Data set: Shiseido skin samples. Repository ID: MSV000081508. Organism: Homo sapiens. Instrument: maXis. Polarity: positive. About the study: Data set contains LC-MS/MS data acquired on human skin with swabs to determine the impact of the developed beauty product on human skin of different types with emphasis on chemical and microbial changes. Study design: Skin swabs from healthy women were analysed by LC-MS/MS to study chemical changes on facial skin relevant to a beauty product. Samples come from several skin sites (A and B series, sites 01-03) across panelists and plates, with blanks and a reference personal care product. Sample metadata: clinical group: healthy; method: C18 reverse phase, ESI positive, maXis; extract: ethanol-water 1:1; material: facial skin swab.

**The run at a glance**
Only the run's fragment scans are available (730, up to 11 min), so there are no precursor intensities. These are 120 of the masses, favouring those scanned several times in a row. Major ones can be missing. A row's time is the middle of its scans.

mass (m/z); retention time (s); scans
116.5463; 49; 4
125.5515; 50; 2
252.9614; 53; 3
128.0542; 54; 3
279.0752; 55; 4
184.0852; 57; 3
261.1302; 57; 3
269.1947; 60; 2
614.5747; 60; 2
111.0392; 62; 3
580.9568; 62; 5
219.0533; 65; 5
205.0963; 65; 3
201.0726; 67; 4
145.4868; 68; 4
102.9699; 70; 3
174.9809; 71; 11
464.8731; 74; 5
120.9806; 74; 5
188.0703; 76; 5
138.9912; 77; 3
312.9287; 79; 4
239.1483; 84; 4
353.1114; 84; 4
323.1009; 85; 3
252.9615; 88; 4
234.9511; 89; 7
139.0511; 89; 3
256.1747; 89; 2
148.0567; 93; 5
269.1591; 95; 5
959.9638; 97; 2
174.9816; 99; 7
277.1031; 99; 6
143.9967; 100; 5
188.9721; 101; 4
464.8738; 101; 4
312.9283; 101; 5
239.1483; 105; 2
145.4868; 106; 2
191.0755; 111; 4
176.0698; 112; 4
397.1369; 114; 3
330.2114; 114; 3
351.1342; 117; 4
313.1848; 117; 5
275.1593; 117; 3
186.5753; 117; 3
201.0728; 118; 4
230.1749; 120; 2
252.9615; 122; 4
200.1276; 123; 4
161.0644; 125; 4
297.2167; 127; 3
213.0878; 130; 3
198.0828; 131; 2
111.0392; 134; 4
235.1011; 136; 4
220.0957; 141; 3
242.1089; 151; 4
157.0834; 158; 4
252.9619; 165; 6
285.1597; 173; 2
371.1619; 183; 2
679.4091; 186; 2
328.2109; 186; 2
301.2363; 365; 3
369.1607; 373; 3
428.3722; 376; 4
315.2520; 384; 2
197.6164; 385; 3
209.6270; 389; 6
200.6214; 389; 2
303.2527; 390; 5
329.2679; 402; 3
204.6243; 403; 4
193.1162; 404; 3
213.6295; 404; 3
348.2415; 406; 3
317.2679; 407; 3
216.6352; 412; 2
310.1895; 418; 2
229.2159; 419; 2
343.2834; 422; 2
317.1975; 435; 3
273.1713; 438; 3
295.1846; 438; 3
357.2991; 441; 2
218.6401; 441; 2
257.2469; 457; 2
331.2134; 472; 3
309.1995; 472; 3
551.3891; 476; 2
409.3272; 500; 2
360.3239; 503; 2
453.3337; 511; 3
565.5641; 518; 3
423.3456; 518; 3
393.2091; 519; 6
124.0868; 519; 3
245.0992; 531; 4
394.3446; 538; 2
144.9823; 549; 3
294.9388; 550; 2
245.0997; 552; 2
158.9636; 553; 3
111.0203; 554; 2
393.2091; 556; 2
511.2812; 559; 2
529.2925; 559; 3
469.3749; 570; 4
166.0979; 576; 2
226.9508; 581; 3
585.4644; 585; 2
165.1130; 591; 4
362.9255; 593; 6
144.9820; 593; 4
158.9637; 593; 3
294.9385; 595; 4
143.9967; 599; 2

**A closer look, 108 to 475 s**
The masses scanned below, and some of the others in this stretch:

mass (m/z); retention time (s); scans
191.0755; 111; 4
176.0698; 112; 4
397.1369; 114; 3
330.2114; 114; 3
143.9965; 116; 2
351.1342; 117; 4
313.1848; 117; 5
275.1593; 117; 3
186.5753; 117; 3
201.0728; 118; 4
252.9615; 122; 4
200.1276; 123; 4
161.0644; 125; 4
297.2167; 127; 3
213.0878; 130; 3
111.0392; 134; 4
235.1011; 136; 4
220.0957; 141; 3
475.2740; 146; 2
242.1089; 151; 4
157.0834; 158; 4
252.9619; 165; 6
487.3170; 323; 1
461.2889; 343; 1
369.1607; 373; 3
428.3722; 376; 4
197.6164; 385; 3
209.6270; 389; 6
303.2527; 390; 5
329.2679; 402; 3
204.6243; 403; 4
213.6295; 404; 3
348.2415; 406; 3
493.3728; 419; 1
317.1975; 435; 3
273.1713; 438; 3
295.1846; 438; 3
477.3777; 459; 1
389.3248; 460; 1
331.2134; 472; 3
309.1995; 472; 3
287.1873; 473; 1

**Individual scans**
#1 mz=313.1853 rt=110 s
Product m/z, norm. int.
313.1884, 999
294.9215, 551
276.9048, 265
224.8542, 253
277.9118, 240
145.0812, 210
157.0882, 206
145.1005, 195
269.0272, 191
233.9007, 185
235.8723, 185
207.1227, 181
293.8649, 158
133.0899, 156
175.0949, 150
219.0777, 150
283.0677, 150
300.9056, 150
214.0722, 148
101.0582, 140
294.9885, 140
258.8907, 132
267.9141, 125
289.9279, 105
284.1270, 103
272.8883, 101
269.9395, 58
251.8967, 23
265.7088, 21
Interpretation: Ion formula C13H29O8+; adduct and structure open. This scan alone may not settle the call. Much of the strong signal is not assigned to this ion.

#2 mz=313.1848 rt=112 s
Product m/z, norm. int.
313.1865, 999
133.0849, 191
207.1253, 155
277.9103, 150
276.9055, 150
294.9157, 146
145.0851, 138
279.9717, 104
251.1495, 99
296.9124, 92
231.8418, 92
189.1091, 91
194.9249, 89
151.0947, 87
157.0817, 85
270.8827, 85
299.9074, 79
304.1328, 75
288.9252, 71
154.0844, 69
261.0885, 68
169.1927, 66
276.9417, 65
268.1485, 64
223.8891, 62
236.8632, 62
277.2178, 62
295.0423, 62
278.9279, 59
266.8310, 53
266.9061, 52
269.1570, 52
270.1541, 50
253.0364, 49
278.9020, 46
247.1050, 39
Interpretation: Ion formula C13H29O8+; adduct and structure open. This scan alone may not settle the call.

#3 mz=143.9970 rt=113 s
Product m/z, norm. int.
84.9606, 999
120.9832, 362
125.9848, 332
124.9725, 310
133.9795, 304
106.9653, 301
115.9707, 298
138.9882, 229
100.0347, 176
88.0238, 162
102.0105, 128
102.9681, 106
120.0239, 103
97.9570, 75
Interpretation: Reads as inorganic or metal-containing ion. Estimated probability 0.80.

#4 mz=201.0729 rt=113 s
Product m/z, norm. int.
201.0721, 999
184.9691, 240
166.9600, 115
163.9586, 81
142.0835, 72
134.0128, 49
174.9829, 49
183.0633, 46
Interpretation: Reads as inorganic or metal-containing ion. This scan alone may not settle the call. Estimated probability 0.73.

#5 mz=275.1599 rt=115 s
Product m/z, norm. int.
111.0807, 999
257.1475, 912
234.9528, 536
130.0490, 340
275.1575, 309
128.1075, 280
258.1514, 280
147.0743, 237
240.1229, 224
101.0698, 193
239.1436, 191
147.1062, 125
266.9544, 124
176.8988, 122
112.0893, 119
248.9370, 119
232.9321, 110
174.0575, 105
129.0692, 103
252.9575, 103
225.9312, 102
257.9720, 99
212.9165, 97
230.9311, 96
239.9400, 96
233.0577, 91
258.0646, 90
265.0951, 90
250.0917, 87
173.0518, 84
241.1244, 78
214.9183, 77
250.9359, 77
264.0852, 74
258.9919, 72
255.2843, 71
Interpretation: Tentative composition C12H23N2O5+. Estimated probability 0.58.
Possible structures for C12H22N2O5 [M+H]+ (probability): 7% N(2)-(3-hydroxy-3-methylhexanoyl)-glutamine, CCCC(C)(O)CC(=O)NC(CCC(N)=O)C(=O)O; 4% NC(=O)CCC(NC(=O)CCCCCCO)C(=O)O (in silico); 3% 5-amino-2-(3-hydroxyheptanoylamino)-5-oxopentanoic acid, CCCCC(O)CC(=O)NC(CCC(N)=O)C(=O)O (in silico); 86% none of these
Annotated peaks: 101.0698: C4H9N2O+; 111.0807: C7H11O+; 128.1075: C7H14NO+; 129.0692: C10H9+; 130.0490: C5H8NO3+; 240.1229: C12H18NO4+; 257.1475: C12H21N2O4+; 275.1575: precursor

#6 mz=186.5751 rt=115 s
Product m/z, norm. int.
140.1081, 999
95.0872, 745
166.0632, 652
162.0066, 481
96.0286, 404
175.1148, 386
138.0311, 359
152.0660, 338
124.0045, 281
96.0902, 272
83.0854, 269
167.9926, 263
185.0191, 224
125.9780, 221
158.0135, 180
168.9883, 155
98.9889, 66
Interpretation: Formula: undetermined. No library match.

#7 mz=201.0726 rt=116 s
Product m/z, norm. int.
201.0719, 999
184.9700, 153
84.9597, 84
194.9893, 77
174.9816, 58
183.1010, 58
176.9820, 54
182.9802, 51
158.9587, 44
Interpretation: Reads as inorganic or metal-containing ion. This scan alone may not settle the call. Estimated probability 0.70.

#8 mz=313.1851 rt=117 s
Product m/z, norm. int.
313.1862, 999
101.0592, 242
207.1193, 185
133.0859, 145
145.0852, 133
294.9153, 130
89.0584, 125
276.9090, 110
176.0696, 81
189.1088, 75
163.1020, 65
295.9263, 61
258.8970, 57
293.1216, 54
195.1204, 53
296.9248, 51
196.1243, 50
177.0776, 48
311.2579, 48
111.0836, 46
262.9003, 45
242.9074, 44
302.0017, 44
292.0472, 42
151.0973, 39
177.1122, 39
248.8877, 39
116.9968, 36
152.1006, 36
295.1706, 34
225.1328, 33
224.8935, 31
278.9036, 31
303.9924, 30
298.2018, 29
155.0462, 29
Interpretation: Tentative composition C13H29O8+.

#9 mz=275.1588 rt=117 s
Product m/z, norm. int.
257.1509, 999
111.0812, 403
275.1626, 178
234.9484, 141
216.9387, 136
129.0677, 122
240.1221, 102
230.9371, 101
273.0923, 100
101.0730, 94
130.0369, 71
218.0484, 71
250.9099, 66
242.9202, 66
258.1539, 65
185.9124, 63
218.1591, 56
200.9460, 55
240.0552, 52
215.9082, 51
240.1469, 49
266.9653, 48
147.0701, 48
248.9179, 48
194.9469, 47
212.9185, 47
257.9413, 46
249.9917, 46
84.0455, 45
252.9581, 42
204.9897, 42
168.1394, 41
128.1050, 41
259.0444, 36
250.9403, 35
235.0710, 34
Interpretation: C12H23N2O5+; most likely C12H22N2O5 as [M+H]+. No structure assigned. Estimated probability 0.86. Likely class: Carboxylic acids and derivatives. This scan alone may not settle the call.
Possible structures for C12H22N2O5 [M+H]+ (probability): 48% N(2)-(3-hydroxy-3-methylhexanoyl)-glutamine, CCCC(C)(O)CC(=O)NC(CCC(N)=O)C(=O)O; 52% none of these
Annotated peaks: 84.0455: C4H6NO+; 111.0812: C7H11O+; 129.0677: C5H9N2O2+; 168.1394: C10H18NO+; 240.1221: C12H18NO4+; 257.1509: C12H21N2O4+; 275.1626: precursor

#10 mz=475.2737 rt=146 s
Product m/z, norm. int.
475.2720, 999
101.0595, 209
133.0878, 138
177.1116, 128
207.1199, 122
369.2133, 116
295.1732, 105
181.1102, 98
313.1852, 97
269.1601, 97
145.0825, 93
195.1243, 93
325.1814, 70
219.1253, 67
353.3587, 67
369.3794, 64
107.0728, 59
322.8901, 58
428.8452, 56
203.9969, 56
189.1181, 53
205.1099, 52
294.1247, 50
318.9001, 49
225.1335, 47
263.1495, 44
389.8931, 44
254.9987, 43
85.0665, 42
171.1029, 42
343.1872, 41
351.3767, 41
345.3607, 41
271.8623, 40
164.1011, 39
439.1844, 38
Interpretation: Small ions: 85.0665 C5H9O+. Formula: undetermined. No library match.

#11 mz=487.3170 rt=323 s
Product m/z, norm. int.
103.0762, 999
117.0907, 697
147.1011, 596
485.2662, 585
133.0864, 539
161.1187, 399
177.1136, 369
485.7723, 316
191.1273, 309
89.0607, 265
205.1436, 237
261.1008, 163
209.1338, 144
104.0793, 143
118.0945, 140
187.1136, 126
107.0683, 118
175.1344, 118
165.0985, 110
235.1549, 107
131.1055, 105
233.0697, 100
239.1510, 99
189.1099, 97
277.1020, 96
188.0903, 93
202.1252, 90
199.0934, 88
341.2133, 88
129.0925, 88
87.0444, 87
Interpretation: Tentative composition C28H43N2O5+. Estimated probability 0.51.
Annotated peaks: 87.0444: C4H7O2+; 103.0762: C5H11O2+; 117.0907: C6H13O2+; 129.0925: C7H13O2+; 131.1055: C7H15O2+; 147.1011: C7H15O3+; 161.1187: C8H17O3+; 175.1344: C9H19O3+; 187.1136: C13H15O+; 188.0903: C8H14NO4+; 191.1273: C9H19O4+; 202.1252: C13H16NO+; 205.1436: C10H21O4+; 209.1338: C16H17+; 233.0697: C15H9N2O+; 235.1549: C11H23O5+; 261.1008: C17H13N2O+; 341.2133: C22H29O3+

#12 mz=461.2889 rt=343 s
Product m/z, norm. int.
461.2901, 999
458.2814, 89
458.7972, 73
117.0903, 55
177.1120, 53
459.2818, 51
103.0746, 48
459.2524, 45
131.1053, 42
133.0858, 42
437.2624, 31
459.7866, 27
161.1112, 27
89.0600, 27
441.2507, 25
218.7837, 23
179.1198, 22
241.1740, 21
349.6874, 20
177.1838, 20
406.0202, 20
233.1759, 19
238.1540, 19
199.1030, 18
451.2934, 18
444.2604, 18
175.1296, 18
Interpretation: Tentative composition C25H42NaO6+. The call may need more than this one scan.

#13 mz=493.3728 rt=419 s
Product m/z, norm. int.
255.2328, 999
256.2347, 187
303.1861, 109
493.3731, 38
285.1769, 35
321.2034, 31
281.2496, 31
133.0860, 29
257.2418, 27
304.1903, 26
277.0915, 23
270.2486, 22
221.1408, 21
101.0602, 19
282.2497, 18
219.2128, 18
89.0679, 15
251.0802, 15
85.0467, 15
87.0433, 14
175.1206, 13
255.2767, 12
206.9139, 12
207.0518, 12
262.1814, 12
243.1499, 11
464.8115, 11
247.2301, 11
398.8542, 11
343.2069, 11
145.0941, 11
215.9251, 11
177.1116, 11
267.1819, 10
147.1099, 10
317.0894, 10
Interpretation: Tentatively CCCCCCCCCCCCCC(=O)OCCOCCOCCOCCOCCOCCO or a related isomer (C26H52O8, [M+H]+). Estimated probability 0.64. Likely class: Fatty Acyls.
Annotated peaks: 255.2328: C16H31O2+; 493.3731: precursor

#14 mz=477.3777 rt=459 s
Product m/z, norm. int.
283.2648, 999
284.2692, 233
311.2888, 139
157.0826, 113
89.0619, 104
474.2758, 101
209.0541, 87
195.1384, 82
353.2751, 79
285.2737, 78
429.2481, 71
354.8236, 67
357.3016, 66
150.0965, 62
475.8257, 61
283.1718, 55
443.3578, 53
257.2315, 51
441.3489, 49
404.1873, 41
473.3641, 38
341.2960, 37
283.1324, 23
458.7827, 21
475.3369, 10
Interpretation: Tentative composition C26H53O7+. Estimated probability 0.57.
Possible structures for C26H52O7 [M+H]+ (probability): 15% CCCCCCCCCCCCCCCC(=O)OCCOCCOCCOCCOCCO; 85% none of these
Annotated peaks: 195.1384: C12H19O2+; 283.2648: C18H35O2+; 357.3016: C21H41O4+

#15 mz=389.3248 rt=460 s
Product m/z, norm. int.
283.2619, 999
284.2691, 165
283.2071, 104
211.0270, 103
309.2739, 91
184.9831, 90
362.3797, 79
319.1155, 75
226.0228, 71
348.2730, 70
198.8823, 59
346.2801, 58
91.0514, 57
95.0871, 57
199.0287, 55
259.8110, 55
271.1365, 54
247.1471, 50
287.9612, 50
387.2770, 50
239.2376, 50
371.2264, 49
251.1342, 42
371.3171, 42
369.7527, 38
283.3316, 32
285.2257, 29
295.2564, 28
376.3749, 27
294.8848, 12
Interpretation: Tentative composition C22H45O5+. Estimated probability 0.58.
Possible structures for C22H44O5 [M+H]+ (probability): 38% 2-[2-(2-hydroxyethoxy)ethoxy]ethyl hexadecanoate, CCCCCCCCCCCCCCCC(=O)OCCOCCOCCO; 5% 2-[[4-propyl-4-(trimethoxymethyl)dodecoxy]methyl]oxirane, CCCCCCCCC(CCC)(CCCOCC1CO1)C(OC)(OC)OC; 57% none of these
Annotated peaks: 95.0871: C7H11+; 239.2376: C16H31O+; 283.2619: C18H35O2+; 371.3171: C22H43O4+

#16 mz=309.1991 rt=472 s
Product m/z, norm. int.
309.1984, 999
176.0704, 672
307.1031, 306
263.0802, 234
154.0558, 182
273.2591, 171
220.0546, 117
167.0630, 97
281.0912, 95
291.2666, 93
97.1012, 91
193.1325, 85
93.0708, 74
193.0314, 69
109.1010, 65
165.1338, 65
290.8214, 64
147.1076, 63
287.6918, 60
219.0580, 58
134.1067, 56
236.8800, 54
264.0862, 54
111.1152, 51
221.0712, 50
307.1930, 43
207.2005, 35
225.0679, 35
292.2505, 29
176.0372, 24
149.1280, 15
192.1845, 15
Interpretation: Small ions: 111.1152 C8H15+, 97.1012 C7H13+, 93.0708 C7H9+. Formula: undetermined. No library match.

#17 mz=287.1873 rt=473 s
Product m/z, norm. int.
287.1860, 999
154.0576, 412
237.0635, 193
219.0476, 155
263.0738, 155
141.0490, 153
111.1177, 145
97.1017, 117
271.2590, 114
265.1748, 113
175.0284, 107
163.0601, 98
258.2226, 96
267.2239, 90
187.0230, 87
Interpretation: Small ions: 111.1177 C8H15+, 97.1017 C7H13+. Formula: undetermined. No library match.

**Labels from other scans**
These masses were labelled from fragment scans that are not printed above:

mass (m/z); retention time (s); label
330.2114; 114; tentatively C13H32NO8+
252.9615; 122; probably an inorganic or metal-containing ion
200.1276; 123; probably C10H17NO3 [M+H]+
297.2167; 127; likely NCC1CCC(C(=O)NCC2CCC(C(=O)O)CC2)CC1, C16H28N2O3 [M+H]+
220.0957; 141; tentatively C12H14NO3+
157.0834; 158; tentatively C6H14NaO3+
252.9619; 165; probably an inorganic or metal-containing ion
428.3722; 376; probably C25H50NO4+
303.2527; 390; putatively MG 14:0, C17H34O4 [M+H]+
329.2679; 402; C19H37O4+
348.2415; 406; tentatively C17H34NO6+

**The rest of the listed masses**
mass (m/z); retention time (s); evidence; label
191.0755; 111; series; probably an ethoxylated polymer, one of a series 44.026 Da apart in neutral mass
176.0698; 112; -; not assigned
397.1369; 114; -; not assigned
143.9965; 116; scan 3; probably an inorganic or metal-containing ion
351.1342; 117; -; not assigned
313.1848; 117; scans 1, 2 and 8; probably C13H29O8+ (the spectrum may be mixed)
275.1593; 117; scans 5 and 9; probably C12H22N2O5 [M+H]+
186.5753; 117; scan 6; not assigned
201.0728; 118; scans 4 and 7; probably an inorganic or metal-containing ion
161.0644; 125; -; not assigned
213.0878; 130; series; probably an ethoxylated polymer, one of a series 44.026 Da apart in neutral mass
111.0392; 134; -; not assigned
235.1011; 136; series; probably an ethoxylated polymer, one of a series 44.026 Da apart in neutral mass
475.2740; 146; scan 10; not assigned
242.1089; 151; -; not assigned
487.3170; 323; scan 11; tentatively C28H43N2O5+
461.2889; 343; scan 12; tentatively C25H42NaO6+
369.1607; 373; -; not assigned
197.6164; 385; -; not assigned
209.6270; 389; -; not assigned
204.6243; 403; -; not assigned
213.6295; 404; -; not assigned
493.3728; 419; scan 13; tentatively CCCCCCCCCCCCCC(=O)OCCOCCOCCOCCOCCOCCO or an isomer, C26H52O8 [M+H]+, usually a lab contaminant
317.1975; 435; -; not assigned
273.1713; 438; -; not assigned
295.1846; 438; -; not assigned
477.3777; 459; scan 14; tentatively C26H53O7+
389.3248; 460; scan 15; tentatively C22H45O5+
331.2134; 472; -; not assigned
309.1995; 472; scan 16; not assigned
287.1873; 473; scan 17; not assigned